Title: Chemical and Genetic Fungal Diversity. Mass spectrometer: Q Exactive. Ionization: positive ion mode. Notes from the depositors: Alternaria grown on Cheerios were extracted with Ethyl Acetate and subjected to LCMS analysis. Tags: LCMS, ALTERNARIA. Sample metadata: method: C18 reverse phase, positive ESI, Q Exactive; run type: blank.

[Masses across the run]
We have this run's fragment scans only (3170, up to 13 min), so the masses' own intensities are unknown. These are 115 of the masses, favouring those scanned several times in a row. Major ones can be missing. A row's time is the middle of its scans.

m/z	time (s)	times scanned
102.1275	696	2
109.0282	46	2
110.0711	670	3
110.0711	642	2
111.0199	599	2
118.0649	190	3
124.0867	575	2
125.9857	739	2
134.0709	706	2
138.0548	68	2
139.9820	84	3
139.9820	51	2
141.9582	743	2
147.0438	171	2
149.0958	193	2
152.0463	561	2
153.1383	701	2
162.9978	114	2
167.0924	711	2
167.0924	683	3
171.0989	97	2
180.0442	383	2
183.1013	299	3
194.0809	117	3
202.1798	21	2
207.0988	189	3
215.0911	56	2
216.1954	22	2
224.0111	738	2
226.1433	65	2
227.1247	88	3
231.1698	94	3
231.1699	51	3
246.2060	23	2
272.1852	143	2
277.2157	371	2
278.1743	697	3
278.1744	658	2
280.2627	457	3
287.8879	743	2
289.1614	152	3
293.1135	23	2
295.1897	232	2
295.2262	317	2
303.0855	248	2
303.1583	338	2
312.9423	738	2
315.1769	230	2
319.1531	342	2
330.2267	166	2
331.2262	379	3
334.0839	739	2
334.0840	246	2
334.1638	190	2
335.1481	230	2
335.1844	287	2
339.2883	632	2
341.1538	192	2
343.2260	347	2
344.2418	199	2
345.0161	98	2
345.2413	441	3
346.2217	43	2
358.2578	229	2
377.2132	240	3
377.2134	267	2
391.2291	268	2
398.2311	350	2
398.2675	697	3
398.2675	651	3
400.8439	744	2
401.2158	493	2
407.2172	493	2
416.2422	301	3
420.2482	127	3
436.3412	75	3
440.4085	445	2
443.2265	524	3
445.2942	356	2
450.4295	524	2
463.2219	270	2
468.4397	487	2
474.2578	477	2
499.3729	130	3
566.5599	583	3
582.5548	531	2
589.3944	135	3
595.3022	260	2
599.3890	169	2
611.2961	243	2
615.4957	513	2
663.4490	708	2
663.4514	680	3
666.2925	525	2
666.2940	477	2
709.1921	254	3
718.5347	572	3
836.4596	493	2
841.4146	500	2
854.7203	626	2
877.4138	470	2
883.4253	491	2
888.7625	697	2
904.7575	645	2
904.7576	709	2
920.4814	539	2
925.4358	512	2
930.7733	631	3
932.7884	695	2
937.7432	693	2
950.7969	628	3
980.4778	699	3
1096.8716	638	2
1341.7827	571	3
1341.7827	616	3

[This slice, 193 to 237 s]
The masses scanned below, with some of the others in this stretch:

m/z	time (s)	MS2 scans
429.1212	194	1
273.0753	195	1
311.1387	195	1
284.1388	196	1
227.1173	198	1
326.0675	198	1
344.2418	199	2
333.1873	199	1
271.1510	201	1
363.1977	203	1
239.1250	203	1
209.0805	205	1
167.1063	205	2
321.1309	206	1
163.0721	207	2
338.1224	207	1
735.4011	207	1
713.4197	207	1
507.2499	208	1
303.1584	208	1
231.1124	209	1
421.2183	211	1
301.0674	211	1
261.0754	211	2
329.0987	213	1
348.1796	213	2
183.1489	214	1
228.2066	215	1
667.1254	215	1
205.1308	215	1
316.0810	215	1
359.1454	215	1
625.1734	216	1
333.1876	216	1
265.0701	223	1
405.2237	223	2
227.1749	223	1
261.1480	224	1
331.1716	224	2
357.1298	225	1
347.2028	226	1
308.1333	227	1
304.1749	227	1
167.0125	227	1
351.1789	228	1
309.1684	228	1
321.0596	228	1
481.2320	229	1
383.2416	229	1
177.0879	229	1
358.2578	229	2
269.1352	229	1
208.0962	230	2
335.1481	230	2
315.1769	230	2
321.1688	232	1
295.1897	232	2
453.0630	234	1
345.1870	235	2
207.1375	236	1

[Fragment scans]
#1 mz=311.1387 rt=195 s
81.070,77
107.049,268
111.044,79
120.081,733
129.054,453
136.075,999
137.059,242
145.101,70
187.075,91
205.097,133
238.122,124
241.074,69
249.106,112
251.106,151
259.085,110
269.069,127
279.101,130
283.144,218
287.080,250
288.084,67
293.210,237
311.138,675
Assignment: Ion formula probably C18H19N2O3+.
Peaks:
- 81.070: C6H9+
- 107.049: C7H7O+
- 111.044: C6H7O2+
- 120.081: C8H10N+
- 129.054: C6H9O3+
- 136.075: C8H10NO+
- 137.059: C8H9O2+
- 145.101: C11H13+
- 187.075: C12H11O2+
- 205.097: C11H13N2O2+
- 238.122: C16H16NO+
- 251.106: C17H15O2+
- 259.085: C17H11N2O+
- 283.144: C17H19N2O2+
- 311.138: C18H19N2O3+ precursor
Chance of each structure for C18H18N2O3 [M+H]+:
- cyclo(L-Tyr-Phe), O=C1NC(Cc2ccc(O)cc2)C(=O)NC1Cc1ccccc1 31%
- other 69%

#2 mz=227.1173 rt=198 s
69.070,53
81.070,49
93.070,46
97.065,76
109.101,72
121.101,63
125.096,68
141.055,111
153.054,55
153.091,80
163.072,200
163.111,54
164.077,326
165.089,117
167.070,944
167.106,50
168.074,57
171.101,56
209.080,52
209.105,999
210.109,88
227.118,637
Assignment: Ion formula probably C14H15N2O+. This spectrum alone may not be enough to confirm it.

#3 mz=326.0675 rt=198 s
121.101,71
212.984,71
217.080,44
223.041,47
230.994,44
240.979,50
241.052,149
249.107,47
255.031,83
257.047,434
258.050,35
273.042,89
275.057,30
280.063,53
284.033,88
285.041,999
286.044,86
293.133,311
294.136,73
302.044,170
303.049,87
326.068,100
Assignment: Likely iron adduct ion: FeC13H20NO5+.

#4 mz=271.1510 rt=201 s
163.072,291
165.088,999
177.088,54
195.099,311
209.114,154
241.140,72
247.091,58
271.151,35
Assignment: Composition C12H24NaO5+; not identified further. Another ion of the same compound would help confirm this.
Peaks:
- 165.088: C8H14NaO2+
- 195.099: C9H16NaO3+
- 209.114: C10H18NaO3+
- 241.140: C11H22NaO4+
- 271.151: C12H24NaO5+ precursor

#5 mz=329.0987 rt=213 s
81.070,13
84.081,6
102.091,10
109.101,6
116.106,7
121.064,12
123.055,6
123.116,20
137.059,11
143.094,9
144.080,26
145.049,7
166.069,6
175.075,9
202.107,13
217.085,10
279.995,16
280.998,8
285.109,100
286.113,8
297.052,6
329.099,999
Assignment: C16H18NaO6+; most likely C16H18O6 as [M+Na]+. No structure assigned. Another ion of the same compound would help confirm this.
Peaks:
- 81.070: C6H9+
- 109.101: C8H13+
- 121.064: C8H9O+
- 123.116: C9H15+
- 137.059: C8H9O2+
- 145.049: C6H9O4+
- 175.075: C11H11O2+
- 217.085: C13H13O3+
- 285.109: C15H18NaO4+
- 329.099: C16H18NaO6+ precursor

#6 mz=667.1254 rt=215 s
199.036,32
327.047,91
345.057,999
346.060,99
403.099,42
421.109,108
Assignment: C30H28NaO16+; most likely C15H14O8 as [2M+Na]+. No structure assigned. Another ion of the same compound would help confirm this.
Peaks:
- 327.047: C15H12NaO7+
- 345.057: C15H14NaO8+
- 403.099: C18H20NaO9+
- 421.109: C18H22NaO10+

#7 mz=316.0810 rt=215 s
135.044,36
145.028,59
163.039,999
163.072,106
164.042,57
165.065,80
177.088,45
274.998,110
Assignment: Composition C16H14NO6+; not identified further.
Peaks:
- 145.028: C9H5O2+
- 163.039: C9H7O3+

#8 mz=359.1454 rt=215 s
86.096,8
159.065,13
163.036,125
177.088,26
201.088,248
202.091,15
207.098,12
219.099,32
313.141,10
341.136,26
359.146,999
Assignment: C18H24NaO6+; most likely C18H24O6 as [M+Na]+. No structure assigned.
Peaks:
- 159.065: C7H11O4+
- 163.036: C7H8NaO3+
- 177.088: C9H14NaO2+
- 201.088: C11H14NaO2+
- 207.098: C10H16NaO3+
- 219.099: C11H16NaO3+
- 313.141: C17H22NaO4+
- 341.136: C18H22NaO5+
- 359.146: C18H24NaO6+ precursor

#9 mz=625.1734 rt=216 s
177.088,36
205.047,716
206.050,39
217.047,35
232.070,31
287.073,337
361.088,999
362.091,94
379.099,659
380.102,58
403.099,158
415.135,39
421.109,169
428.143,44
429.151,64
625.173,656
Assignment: C26H34NaO16+; most likely C26H34O16 as [M+Na]+. No structure assigned.
Peaks:
- 205.047: C9H10NaO4+
- 287.073: C10H16NaO8+
- 361.088: C16H18NaO8+
- 379.099: C16H20NaO9+
- 403.099: C18H20NaO9+
- 421.109: C18H22NaO10+
- 429.151: C21H26NaO8+
- 625.173: C26H34NaO16+ precursor

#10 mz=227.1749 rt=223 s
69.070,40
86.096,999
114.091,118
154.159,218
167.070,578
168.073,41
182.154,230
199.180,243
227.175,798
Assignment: C12H23N2O2+; most likely C12H22N2O2 as [M+H]+. No structure assigned. Class: Carboxylic acids and derivatives.
Peaks:
- 86.096: C5H12N+
- 114.091: C6H12NO+
- 154.159: C10H20N+
- 182.154: C11H20NO+
- 199.180: C11H23N2O+
- 227.175: C12H23N2O2+ precursor
Chance of each structure for C12H22N2O2 [M+H]+:
- Cyclo(L-leucyl-leucyl), CC(C)CC1NC(=O)C(CC(C)C)NC1=O 51%
- Cyclo-(Leu-Ile), CCC(C)C1N=C(O)C(CC(C)C)N=C1O 4%
- other 45%

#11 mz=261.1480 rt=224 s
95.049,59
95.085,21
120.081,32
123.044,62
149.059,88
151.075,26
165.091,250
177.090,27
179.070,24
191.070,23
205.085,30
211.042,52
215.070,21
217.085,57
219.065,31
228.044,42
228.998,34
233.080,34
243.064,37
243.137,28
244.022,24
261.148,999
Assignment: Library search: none. Ranked ion formulas (unconfirmed): C16H21O3+, score 0.82. Under C16H21O3+: assigned product ions: 243.137 C16H19O2+, 217.085 C13H13O3+, 205.085 C12H13O3+, 191.070 C11H11O3+, 179.070 C10H11O3+, 177.090 C11H13O2+, 165.091 C10H13O2+, 151.075 C9H11O2+, 149.059 C9H9O2+, 123.044 C7H7O2+, 95.085 C7H11+, 95.049 C6H7O+. Precursor loses H2O to 243.137, C4H8 to 205.085.

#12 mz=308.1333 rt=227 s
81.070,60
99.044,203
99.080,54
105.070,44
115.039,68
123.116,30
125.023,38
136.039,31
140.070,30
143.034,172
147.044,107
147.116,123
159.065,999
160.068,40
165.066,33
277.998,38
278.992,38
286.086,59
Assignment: C12H22NO8+; most likely C12H18O8 as [M+NH4]+. No structure assigned.
Peaks:
- 81.070: C6H9+
- 99.044: C5H7O2+
- 99.080: C6H11O+
- 105.070: C8H9+
- 115.039: C5H7O3+
- 143.034: C6H7O4+
- 147.044: C9H7O2+
- 147.116: C11H15+
- 159.065: C7H11O4+

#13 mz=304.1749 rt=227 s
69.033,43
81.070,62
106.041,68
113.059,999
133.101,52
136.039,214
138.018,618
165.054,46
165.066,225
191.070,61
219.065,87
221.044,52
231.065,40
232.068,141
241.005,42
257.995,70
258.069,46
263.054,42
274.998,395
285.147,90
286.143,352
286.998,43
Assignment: Ion formula probably C14H26NO6+. Class: Carboxylic acids and derivatives.
Peaks:
- 69.033: C4H5O+
- 81.070: C6H9+
- 113.059: C6H9O2+
- 133.101: C10H13+
- 136.039: C7H6NO2+
- 138.018: C6H4NO3+
- 165.054: C9H9O3+
- 191.070: C11H11O3+

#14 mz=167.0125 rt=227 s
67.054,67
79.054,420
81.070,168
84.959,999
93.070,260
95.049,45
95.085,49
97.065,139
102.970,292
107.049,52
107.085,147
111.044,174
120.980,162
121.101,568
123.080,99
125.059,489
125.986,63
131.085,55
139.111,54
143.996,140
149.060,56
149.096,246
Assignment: Likely inorganic or metal-containing ion. This scan alone may not settle the call.

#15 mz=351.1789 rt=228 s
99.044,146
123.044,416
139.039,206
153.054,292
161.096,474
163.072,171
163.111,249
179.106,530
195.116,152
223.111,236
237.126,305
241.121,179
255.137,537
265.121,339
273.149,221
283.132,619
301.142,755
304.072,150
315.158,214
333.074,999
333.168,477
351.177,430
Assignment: C19H27O6+; most likely C19H26O6 as [M+H]+. No structure assigned.
Peaks:
- 99.044: C5H7O2+
- 123.044: C7H7O2+
- 139.039: C7H7O3+
- 153.054: C8H9O3+
- 161.096: C11H13O+
- 163.111: C11H15O+
- 179.106: C11H15O2+
- 223.111: C16H15O+
- 237.126: C17H17O+
- 241.121: C16H17O2+
- 255.137: C17H19O2+
- 265.121: C18H17O2+
- 273.149: C17H21O3+
- 283.132: C18H19O3+
- 301.142: C18H21O4+
- 315.158: C19H23O4+
- 333.168: C19H25O5+
- 351.177: C19H27O6+ precursor
Chance of each structure for C19H26O6 [M+H]+:
- COC(=O)C(C)=CCCC(C)=CCC1(CC(=O)O)CC(=O)CCC1=O 7%
- C=C(CCC(=O)O)C1CCC2(C)OC3=C(CC12)C(=O)C(OC)CC3O (in silico) 3%
- other 90%

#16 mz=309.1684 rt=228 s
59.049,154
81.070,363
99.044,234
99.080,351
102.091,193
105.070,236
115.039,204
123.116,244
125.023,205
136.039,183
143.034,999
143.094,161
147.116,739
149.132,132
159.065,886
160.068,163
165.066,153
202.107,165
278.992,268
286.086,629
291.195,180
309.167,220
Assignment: C17H25O5+; most likely C17H24O5 as [M+H]+. No structure assigned. This scan alone may not settle the call.
Peaks:
- 59.049: C3H7O+
- 81.070: C6H9+
- 99.044: C5H7O2+
- 99.080: C6H11O+
- 105.070: C8H9+
- 115.039: C5H7O3+
- 123.116: C9H15+
- 125.023: C6H5O3+
- 143.034: C6H7O4+
- 147.116: C11H15+
- 149.132: C11H17+
- 159.065: C7H11O4+
- 309.167: C17H25O5+ precursor

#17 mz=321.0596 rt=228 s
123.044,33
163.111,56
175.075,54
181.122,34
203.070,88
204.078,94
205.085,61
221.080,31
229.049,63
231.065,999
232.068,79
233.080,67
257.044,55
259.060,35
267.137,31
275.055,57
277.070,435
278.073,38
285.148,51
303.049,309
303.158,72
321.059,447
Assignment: Tentatively alternarian acid, COc1cc(O)c(C(=O)O)c(-c2c(C)cc(C(=O)O)oc2=O)c1 or a related isomer (C15H12O8, [M+H]+).
Peaks:
- 175.075: C11H11O2+
- 203.070: C12H11O3+
- 205.085: C12H13O3+
- 229.049: C13H9O4+
- 231.065: C13H11O4+
- 233.080: C13H13O4+
- 257.044: C14H9O5+
- 275.055: C14H11O6+
- 277.070: C14H13O6+
- 303.049: C15H11O7+
- 321.059: C15H13O8+ precursor
Chance of each structure for C15H12O8 [M+H]+:
- alternarian acid, COc1cc(O)c(C(=O)O)c(-c2c(C)cc(C(=O)O)oc2=O)c1 10%
- Alternatain B, COc1cc(O)c(C(=O)O)c(-c2cc(=O)oc(C(=O)O)c2C)c1 5%
- other 85%

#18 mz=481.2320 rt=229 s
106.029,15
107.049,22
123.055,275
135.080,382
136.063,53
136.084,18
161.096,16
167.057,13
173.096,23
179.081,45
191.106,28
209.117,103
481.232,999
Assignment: Composition C27H33N2O6+; not identified further. Class: Benzene and substituted derivatives.
Peaks:
- 107.049: C7H7O+
- 123.055: C6H7N2O+
- 135.080: C9H11O+
- 136.063: C7H8N2O+•
- 161.096: C11H13O+
- 173.096: C12H13O+
- 179.081: C9H11N2O2+
- 191.106: C12H15O2+
- 209.117: C12H17O3+
- 481.232: C27H33N2O6+ precursor

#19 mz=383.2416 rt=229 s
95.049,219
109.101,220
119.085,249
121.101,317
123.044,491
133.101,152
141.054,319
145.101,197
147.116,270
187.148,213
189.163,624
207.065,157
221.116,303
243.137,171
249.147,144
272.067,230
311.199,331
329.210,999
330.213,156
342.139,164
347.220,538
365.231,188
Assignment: Composition C21H35O6+; not identified further. Class: Prenol lipids.
Peaks:
- 95.049: C6H7O+
- 109.101: C8H13+
- 119.085: C9H11+
- 121.101: C9H13+
- 123.044: C7H7O2+
- 133.101: C10H13+
- 141.054: C7H9O3+
- 145.101: C11H13+
- 147.116: C11H15+
- 187.148: C14H19+
- 189.163: C14H21+
- 207.065: C11H11O4+
- 221.116: C13H17O3+
- 249.147: C15H21O3+
- 311.199: C21H27O2+
- 329.210: C21H29O3+
- 347.220: C21H31O4+
- 365.231: C21H33O5+

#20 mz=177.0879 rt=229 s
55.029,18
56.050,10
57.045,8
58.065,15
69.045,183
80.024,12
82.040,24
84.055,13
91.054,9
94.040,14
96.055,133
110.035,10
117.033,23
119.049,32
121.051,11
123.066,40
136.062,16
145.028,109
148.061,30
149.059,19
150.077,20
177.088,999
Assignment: Ion formula probably C7H9N6+.
Peaks:
- 55.029: C2H3N2+
- 56.050: C3H6N+
- 57.045: C2H5N2+
- 69.045: C3H5N2+
- 80.024: C3H2N3+
- 82.040: C3H4N3+
- 84.055: C3H6N3+
- 94.040: C4H4N3+
- 96.055: C4H6N3+
- 123.066: C5H7N4+
- 136.062: C5H6N5+
- 148.061: C6H6N5+
- 150.077: C6H8N5+
- 177.088: C7H9N6+ precursor

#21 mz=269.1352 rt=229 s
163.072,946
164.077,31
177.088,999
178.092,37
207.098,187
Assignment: Ion formula probably C12H22NaO5+. Another ion of the same compound would help confirm this.
Peaks:
- 163.072: C8H12NaO2+
- 177.088: C9H14NaO2+
- 207.098: C10H16NaO3+

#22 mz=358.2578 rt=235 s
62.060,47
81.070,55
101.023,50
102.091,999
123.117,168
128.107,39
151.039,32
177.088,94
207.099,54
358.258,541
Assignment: Ion formula probably C19H36NO5+.
Peaks:
- 62.060: C2H8NO+
- 81.070: C6H9+
- 101.023: C4H5O3+
- 102.091: C5H12NO+
- 123.117: C9H15+
- 358.258: C19H36NO5+ precursor
Chance of each structure for C19H35NO5 [M+H]+:
- CCCCOC(=O)CCC(=O)OC1CC(C)(C)N(CCO)C(C)(C)C1 (in silico) 12%
- other 88%

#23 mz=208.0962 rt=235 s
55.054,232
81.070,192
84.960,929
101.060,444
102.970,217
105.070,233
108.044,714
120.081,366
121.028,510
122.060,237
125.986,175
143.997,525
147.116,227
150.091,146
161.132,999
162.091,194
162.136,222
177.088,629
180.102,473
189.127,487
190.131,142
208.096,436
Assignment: Composition C11H14NO3+; not identified further. This scan alone may not settle the call.

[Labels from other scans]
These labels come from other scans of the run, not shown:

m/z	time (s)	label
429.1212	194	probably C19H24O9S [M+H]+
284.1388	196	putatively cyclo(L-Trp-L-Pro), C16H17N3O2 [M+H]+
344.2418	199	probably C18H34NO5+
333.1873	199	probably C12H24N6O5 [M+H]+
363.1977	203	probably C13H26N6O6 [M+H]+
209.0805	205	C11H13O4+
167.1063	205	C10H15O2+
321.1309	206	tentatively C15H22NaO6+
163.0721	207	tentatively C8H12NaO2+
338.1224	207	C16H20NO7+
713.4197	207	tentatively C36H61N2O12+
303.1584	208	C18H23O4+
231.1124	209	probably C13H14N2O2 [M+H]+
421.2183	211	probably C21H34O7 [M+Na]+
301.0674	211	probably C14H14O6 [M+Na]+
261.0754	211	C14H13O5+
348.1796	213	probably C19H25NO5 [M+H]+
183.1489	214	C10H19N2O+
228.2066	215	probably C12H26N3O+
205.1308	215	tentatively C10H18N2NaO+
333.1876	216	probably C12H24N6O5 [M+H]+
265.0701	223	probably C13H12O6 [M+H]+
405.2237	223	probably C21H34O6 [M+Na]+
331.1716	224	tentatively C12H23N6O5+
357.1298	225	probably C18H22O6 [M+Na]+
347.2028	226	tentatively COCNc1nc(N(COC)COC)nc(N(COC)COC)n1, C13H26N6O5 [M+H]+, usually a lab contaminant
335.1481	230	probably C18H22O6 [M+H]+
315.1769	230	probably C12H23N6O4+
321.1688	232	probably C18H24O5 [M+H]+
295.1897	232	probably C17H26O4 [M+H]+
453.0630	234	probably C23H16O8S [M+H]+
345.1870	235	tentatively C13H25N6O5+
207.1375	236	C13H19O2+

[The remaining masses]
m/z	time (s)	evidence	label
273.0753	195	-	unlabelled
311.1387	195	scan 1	tentatively C18H19N2O3+
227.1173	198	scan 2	tentatively C14H15N2O+
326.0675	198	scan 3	probably an iron adduct ion
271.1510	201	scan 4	probably C12H24NaO5+
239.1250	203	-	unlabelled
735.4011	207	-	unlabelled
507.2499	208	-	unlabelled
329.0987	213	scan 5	probably C16H18O6 [M+Na]+
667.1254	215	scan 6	probably C15H14O8 [2M+Na]+
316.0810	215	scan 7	C16H14NO6+
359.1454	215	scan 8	probably C18H24O6 [M+Na]+
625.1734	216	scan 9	probably C26H34O16 [M+Na]+
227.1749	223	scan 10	probably C12H22N2O2 [M+H]+
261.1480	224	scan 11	unlabelled
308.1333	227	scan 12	probably C12H18O8 [M+NH4]+
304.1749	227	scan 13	tentatively C14H26NO6+
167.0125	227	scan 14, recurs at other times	probably an inorganic or metal-containing ion (perhaps background, or a peak's tail)
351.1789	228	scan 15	probably C19H26O6 [M+H]+
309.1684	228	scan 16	probably C17H24O5 [M+H]+
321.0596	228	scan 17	tentatively alternarian acid or an isomer, C15H12O8 [M+H]+
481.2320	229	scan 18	C27H33N2O6+
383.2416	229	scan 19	C21H35O6+
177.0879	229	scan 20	tentatively C7H9N6+
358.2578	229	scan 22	tentatively C19H36NO5+
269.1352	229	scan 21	tentatively C12H22NaO5+
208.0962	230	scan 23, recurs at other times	probably C11H14NO3+ (perhaps background, or a peak's tail)